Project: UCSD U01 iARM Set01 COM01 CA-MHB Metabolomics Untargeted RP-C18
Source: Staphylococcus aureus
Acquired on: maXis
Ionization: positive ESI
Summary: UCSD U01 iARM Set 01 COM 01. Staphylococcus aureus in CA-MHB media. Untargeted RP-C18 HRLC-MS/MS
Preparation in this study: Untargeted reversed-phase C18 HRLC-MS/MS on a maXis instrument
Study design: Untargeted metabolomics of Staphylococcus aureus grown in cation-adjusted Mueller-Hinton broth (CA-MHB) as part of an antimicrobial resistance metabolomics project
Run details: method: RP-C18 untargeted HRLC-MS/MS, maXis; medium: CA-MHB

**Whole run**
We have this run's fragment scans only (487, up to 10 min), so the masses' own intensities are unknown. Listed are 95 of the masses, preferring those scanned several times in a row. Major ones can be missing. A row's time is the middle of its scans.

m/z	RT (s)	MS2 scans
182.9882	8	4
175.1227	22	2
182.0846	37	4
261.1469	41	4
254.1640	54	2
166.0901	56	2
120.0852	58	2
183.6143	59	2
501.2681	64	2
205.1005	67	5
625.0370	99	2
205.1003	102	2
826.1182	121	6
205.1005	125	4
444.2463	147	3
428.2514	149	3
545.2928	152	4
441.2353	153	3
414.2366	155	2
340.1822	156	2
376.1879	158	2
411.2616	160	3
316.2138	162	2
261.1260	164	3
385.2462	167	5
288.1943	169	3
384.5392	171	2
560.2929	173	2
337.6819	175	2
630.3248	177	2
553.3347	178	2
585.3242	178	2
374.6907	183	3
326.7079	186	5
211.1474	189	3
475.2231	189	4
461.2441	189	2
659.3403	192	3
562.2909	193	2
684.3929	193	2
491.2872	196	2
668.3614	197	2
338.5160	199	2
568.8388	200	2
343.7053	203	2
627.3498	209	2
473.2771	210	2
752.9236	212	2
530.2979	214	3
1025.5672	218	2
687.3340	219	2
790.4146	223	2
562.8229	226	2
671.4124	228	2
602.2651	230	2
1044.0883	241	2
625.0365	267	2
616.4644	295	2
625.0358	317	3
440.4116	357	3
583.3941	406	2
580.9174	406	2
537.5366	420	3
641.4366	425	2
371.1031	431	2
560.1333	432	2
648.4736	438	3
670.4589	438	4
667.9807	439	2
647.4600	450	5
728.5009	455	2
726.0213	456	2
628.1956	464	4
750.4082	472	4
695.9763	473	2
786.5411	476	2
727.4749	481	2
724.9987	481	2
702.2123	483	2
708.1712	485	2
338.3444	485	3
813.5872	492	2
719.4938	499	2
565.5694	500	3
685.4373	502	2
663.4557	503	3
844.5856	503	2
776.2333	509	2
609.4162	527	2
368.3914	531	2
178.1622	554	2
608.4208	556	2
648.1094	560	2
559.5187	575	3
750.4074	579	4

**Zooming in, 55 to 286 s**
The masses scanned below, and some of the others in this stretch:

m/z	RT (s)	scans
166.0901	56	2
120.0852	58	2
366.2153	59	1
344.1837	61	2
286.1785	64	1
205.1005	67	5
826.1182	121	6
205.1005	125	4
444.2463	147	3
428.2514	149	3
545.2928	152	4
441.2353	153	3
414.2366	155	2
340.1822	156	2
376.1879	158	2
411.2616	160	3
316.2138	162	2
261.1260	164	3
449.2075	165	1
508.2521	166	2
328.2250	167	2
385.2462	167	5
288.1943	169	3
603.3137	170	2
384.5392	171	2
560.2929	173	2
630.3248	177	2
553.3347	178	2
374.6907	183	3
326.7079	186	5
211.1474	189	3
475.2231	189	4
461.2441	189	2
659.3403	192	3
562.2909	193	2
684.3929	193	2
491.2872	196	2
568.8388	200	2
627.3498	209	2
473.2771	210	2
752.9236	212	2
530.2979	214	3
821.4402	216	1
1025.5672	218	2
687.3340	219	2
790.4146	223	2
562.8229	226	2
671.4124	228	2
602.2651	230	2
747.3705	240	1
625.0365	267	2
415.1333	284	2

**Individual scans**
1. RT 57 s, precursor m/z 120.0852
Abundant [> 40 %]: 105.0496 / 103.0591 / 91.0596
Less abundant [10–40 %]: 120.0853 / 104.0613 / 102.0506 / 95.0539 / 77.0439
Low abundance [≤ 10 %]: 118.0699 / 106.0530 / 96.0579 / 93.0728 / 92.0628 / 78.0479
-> Ion formula probably C5H14NS+. This spectrum alone may not be enough to confirm it. Much of the strong signal is not assigned to this ion.

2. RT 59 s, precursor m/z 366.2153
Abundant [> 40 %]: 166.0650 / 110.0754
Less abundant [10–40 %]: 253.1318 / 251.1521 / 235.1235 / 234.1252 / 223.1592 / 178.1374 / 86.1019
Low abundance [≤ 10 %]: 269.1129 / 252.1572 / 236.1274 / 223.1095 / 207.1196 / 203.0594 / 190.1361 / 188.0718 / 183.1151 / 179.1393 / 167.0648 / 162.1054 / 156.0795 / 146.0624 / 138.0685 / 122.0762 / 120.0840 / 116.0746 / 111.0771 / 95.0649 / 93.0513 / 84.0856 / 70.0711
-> Likely formula C17H27N5O4 ([M+H]+, ion C17H28N5O4+). A better scan would help confirm this.
Annotated peaks: 235.1235 C16H15N2+; 166.0650 C12H8N+
Possible structures for C17H27N5O4 [M+H]+ (probability): CC(C)CC(N)C(=O)NC(Cc1cnc[nH]1)C(=O)N1CCCC1C(=O)O (42%); CCC(C)C(N)C(=O)NC(Cc1cnc[nH]1)C(=O)N1CCCC1C(=O)O (10%); other (48%)

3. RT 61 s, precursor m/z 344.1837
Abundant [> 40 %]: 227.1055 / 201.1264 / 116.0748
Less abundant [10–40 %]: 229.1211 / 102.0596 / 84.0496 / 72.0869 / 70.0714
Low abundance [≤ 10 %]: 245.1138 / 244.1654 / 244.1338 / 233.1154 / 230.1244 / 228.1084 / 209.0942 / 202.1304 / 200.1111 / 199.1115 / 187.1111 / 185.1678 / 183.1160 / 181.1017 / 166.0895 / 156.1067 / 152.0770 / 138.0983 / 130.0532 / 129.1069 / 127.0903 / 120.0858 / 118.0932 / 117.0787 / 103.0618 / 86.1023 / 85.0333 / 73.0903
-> Ion formula probably C15H26N3O6+. Much of the strong signal is not assigned to this ion.

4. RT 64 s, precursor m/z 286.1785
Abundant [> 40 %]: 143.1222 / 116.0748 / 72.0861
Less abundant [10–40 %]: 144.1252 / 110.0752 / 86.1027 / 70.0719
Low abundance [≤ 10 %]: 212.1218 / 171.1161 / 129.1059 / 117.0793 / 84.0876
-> Ion formula probably C13H24N3O4+. A better scan would help confirm this. Much of the strong signal is not assigned to this ion.

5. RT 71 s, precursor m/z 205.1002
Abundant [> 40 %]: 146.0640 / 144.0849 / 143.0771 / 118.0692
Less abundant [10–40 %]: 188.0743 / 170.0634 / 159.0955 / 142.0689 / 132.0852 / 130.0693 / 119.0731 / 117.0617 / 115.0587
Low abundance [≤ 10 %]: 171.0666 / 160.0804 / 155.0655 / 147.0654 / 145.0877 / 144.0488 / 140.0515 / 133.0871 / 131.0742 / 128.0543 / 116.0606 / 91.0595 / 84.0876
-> Likely formula C11H12N2O2 ([M+H]+, ion C11H13N2O2+). Much of the strong signal is not assigned to this ion.

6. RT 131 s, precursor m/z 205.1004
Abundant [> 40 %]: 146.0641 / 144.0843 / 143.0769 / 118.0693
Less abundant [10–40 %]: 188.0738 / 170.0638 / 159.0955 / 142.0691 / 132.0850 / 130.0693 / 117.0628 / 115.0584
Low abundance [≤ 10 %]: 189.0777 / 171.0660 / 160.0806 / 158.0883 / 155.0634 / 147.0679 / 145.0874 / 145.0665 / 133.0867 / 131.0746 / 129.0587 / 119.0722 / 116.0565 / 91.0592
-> Likely formula C11H12N2O2 ([M+H]+, ion C11H13N2O2+). Much of the strong signal is not assigned to this ion.

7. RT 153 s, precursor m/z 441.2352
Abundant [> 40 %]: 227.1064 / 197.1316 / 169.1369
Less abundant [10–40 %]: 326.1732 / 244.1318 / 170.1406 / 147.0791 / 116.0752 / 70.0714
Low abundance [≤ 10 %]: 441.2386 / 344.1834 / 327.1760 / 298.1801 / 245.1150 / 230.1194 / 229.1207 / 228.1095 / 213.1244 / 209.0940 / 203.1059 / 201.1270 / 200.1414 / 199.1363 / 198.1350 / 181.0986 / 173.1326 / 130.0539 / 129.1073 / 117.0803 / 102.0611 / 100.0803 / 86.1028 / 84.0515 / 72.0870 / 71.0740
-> Likely formula C20H32N4O7 ([M+H]+, ion C20H33N4O7+).
Annotated peaks: 441.2386 C20H33N4O7+ precursor; 326.1732 C15H24N3O5+; 230.1194 C14H16NO2+; 227.1064 C15H15O2+; 201.1270 C14H17O+; 197.1316 C15H17+; 181.0986 C9H13N2O2+; 173.1326 C13H17+
Possible structures for C20H32N4O7 [M+H]+ (probability): CC(C)C(NC(=O)C1CCCN1)C(=O)NC(CCC(=O)O)C(=O)N1CCCC1C(=O)O (in silico) (14%); other (86%)

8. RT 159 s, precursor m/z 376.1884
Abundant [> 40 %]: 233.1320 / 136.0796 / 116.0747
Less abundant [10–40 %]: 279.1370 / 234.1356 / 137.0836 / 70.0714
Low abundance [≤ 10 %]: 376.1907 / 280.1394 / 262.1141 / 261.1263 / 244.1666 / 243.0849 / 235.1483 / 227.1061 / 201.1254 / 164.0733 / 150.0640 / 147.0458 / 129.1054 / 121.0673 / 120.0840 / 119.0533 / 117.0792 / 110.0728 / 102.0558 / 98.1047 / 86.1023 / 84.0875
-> Ion formula C19H26N3O5+; adduct and structure open. Much of the strong signal is not assigned to this ion.

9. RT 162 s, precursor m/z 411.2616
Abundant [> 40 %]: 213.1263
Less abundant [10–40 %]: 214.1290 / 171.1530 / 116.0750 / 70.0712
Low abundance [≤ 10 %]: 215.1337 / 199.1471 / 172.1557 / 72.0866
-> [M+H]+ of C20H34N4O5; a weak lead is CC(C)C(N)C(=O)NC(C(=O)N1CCCC1C(=O)N1CCCC1C(=O)O)C(C)C or something close to it. Class: Polypeptides. A better scan would help confirm this.

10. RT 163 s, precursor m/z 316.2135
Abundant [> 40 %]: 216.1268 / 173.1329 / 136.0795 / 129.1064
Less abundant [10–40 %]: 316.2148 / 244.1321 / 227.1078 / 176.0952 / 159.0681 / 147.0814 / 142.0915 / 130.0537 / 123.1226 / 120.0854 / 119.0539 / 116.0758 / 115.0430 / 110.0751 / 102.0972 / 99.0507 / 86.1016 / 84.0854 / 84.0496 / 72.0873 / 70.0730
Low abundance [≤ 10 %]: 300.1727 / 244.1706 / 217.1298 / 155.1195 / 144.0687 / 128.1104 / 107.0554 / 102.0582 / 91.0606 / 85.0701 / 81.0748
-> Likely formula C16H29NO5 ([M+H]+, ion C16H30NO5+). Much of the strong signal is not assigned to this ion.

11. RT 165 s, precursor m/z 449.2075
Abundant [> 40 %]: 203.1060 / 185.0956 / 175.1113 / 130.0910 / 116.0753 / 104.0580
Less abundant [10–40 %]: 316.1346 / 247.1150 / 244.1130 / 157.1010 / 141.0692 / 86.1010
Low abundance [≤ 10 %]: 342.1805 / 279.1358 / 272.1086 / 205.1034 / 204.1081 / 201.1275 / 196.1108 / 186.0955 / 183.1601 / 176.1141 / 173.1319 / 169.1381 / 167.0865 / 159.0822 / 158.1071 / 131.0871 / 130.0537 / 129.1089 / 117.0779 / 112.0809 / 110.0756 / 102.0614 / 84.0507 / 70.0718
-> [M+H]+ of C18H32N4O7S; a weak lead is CSCCC(NC(=O)C(NC(=O)C(N)C(C)O)C(C)O)C(=O)N1CCCC1C(=O)O or something close to it.
Annotated peaks: 247.1150 C15H19OS+; 205.1034 C13H17S+; 203.1060 C13H15O2+; 201.1275 C14H17O+; 186.0955 C9H16NOS+; 185.0956 C13H13O+; 183.1601 C9H19N4+; 175.1113 C12H15O+; 173.1319 C13H17+; 167.0865 C13H11+; 157.1010 C12H13+; 141.0692 C11H9+

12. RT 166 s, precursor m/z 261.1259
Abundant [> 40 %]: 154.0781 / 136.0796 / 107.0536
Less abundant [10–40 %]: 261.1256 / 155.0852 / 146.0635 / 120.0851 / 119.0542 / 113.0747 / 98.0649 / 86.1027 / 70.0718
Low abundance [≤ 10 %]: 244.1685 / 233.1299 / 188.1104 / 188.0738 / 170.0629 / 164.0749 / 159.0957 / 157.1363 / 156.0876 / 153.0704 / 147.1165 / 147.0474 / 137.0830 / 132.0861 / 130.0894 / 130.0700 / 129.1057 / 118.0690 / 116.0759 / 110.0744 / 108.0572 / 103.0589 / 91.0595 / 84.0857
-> Ion formula probably C14H17N2O3+. A better scan would help confirm this. Much of the strong signal is not assigned to this ion.

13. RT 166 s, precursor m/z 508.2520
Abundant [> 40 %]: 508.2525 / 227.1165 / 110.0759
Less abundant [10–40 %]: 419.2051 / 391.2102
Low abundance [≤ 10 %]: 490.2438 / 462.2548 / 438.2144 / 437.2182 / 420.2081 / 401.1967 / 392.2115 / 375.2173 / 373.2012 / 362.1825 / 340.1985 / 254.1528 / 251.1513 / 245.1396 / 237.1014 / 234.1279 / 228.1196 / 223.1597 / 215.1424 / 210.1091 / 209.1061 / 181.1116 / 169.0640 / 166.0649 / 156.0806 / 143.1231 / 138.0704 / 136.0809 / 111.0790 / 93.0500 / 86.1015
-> Likely formula C22H33N7O7 ([M+H]+, ion C22H34N7O7+).
Annotated peaks: 508.2525 C22H34N7O7+ precursor; 490.2438 C22H32N7O6+; 419.2051 C19H27N6O5+; 391.2102 C18H27N6O4+; 209.1061 C14H13N2+; 156.0806 C11H10N+
Possible structures for C22H33N7O7 [M+H]+ (probability): CC(C)CC(NC(=O)CNC(=O)C1CCC(=O)N1)C(=O)NC(Cc1cnc[nH]1)C(=O)NC(C)C(=O)O (in silico) (12%); CCC(C)C(NC(=O)CNC(=O)C1CCC(=O)N1)C(=O)NC(Cc1cnc[nH]1)C(=O)NC(C)C(=O)O (in silico) (7%); other (81%)

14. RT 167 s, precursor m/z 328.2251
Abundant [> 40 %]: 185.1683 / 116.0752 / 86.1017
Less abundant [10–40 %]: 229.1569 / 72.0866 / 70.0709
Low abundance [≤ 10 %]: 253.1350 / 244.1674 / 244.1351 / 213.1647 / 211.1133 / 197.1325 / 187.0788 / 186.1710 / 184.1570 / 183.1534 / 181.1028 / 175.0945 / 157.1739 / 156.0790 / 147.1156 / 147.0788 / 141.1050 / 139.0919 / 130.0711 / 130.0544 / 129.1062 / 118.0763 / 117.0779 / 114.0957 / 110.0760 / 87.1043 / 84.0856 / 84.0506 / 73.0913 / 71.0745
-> Ion formula probably C16H30N3O4+. Much of the strong signal is not assigned to this ion.

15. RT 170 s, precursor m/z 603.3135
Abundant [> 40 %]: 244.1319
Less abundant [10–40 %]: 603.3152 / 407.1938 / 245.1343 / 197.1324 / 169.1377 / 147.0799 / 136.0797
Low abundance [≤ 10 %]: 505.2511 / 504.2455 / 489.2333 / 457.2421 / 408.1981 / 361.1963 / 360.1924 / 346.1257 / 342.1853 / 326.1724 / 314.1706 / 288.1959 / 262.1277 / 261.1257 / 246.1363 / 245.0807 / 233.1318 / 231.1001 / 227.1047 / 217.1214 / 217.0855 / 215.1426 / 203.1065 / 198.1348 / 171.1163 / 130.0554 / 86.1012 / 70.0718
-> [M+H]+ of C29H42N6O8; probably CC(C)C(N)C(=O)N1CCCC1C(=O)NC(Cc1ccc(O)cc1)C(=O)N1CCCC1C(=O)NC(CCC(N)=O)C(=O)O or a near isomer. Class: Polypeptides.
Annotated peaks: 603.3152 C29H43N6O8+ precursor; 504.2455 C24H34N5O7+; 360.1924 C19H26N3O4+; 326.1724 C15H24N3O5+; 233.1318 C18H17+; 197.1324 C15H17+; 147.0799 C10H11O+

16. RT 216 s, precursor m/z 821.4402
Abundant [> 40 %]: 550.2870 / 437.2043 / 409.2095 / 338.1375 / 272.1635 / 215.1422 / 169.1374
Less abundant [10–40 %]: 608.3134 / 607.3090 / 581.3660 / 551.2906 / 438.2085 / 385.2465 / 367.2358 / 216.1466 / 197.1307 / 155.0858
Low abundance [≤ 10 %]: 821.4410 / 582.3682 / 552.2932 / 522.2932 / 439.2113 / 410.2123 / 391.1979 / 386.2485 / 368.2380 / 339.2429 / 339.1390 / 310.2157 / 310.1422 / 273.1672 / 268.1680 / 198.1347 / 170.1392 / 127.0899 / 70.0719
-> Likely formula C38H60N8O12 ([M+H]+, ion C38H61N8O12+).
Annotated peaks: 821.4410 C38H61N8O12+ precursor; 310.2157 C21H28NO+; 215.1422 C15H19O+; 155.0858 C12H11+
Possible structures for C38H60N8O12 [M+H]+ (probability): CC(C)CC(NC(=O)C(NC(=O)C1CCCN1C(=O)C(CCC(=O)O)NC(=O)C1CCC(=O)N1)C(C)C)C(=O)NCC(=O)N1CCCC1C(=O)NC(C(=O)O)C(C)C (in silico) (20%); other (80%)

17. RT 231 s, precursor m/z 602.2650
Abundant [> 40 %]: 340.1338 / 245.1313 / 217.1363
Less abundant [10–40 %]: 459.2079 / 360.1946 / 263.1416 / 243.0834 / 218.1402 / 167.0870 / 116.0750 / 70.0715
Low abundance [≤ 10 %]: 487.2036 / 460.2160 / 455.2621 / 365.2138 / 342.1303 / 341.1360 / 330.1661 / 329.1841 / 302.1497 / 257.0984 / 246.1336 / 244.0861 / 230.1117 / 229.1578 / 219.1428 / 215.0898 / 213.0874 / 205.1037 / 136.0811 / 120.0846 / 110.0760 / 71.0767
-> Likely formula C29H39N5O7S ([M+H]+, ion C29H40N5O7S+).
Annotated peaks: 487.2036 C24H31N4O5S+; 342.1303 C14H20N3O7+; 340.1338 C15H22N3O4S+; 243.0834 C15H15OS+; 229.1578 C16H21O+; 217.1363 C10H21N2OS+; 167.0870 C13H11+; 120.0846 C5H14NS+
Possible structures for C29H39N5O7S [M+H]+ (probability): CSCCC(NC(=O)C1CCC(=O)N1)C(=O)N1CCCC1C(=O)NC(Cc1ccccc1)C(=O)N1CCCC1C(=O)O (in silico) (22%); other (78%)

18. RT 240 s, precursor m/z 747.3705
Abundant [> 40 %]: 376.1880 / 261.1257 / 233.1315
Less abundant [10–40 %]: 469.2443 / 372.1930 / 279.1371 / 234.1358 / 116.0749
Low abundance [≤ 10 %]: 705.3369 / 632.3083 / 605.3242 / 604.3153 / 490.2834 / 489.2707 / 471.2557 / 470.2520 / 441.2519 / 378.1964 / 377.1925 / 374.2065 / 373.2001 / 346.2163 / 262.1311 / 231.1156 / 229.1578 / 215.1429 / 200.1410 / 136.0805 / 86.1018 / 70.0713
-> Likely formula C39H50N6O9 ([M+H]+, ion C39H51N6O9+).
Annotated peaks: 632.3083 C34H42N5O7+; 372.1930 C20H26N3O4+; 233.1315 C18H17+

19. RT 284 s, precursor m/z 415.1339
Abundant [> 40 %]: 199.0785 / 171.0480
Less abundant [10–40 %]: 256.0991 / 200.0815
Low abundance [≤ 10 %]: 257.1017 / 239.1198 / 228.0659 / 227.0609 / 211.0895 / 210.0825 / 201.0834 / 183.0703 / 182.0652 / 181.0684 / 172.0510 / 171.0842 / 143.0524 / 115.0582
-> Neutral formula C21H22N2O5S ([M+H]+); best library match nafcillin, SMILES CCOc1ccc2ccccc2c1C(=O)NC1C(=O)N2C1SC(C)(C)C2C(=O)O.
Annotated peaks: 211.0895 C10H15N2OS+; 199.0785 C10H15O2S+; 181.0684 C10H13OS+; 171.0480 C8H11O2S+; 143.0524 C7H11OS+; 115.0582 C6H11S+

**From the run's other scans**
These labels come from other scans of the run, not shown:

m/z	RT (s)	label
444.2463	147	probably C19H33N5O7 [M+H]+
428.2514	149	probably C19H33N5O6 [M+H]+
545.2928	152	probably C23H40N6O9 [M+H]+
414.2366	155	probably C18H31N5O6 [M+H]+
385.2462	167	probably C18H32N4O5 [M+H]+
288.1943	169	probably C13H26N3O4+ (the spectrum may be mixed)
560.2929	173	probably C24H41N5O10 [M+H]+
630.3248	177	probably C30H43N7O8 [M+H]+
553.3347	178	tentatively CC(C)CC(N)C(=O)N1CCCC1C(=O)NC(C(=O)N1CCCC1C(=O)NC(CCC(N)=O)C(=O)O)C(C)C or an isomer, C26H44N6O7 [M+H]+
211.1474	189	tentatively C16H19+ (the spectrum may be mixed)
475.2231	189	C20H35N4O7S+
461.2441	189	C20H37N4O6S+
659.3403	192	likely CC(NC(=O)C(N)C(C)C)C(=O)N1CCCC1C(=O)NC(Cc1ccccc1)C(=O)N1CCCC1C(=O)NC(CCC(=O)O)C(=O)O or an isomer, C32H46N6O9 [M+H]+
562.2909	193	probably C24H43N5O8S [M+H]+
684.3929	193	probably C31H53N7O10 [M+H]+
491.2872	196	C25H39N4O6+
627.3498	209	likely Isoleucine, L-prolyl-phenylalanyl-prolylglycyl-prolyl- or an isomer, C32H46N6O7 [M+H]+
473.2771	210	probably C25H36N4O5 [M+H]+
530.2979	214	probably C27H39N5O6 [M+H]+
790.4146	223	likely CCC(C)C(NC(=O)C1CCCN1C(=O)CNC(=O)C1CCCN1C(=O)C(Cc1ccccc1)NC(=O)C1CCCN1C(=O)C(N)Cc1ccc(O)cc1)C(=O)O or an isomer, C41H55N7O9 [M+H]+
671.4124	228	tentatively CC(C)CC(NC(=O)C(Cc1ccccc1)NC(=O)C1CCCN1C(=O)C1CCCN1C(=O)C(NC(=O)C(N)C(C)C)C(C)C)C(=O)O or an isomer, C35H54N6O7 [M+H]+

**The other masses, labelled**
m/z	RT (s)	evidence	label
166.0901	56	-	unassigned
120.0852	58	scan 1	tentatively C5H14NS+ (the spectrum may be mixed)
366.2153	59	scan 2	probably C17H27N5O4 [M+H]+
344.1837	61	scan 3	tentatively C15H26N3O6+ (the spectrum may be mixed)
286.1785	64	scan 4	tentatively C13H24N3O4+ (the spectrum may be mixed)
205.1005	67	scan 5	probably C11H12N2O2 [M+H]+ (the spectrum may be mixed)
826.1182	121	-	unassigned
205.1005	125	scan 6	probably C11H12N2O2 [M+H]+ (the spectrum may be mixed)
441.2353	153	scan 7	probably C20H32N4O7 [M+H]+
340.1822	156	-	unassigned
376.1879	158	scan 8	probably C19H26N3O5+ (the spectrum may be mixed)
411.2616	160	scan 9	tentatively CC(C)C(N)C(=O)NC(C(=O)N1CCCC1C(=O)N1CCCC1C(=O)O)C(C)C or an isomer, C20H34N4O5 [M+H]+
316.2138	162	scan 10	probably C16H29NO5 [M+H]+ (the spectrum may be mixed)
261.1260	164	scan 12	tentatively C14H17N2O3+ (the spectrum may be mixed)
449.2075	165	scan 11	tentatively CSCCC(NC(=O)C(NC(=O)C(N)C(C)O)C(C)O)C(=O)N1CCCC1C(=O)O or an isomer, C18H32N4O7S [M+H]+
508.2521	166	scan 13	probably C22H33N7O7 [M+H]+
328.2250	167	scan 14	tentatively C16H30N3O4+ (the spectrum may be mixed)
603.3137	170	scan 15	likely CC(C)C(N)C(=O)N1CCCC1C(=O)NC(Cc1ccc(O)cc1)C(=O)N1CCCC1C(=O)NC(CCC(N)=O)C(=O)O or an isomer, C29H42N6O8 [M+H]+
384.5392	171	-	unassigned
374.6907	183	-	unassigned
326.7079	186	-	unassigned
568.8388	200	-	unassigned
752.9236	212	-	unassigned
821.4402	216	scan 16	probably C38H60N8O12 [M+H]+
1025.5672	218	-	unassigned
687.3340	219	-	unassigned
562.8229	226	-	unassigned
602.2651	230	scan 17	probably C29H39N5O7S [M+H]+
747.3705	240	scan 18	probably C39H50N6O9 [M+H]+
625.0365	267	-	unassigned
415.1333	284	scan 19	putatively nafcillin, C21H22N2O5S [M+H]+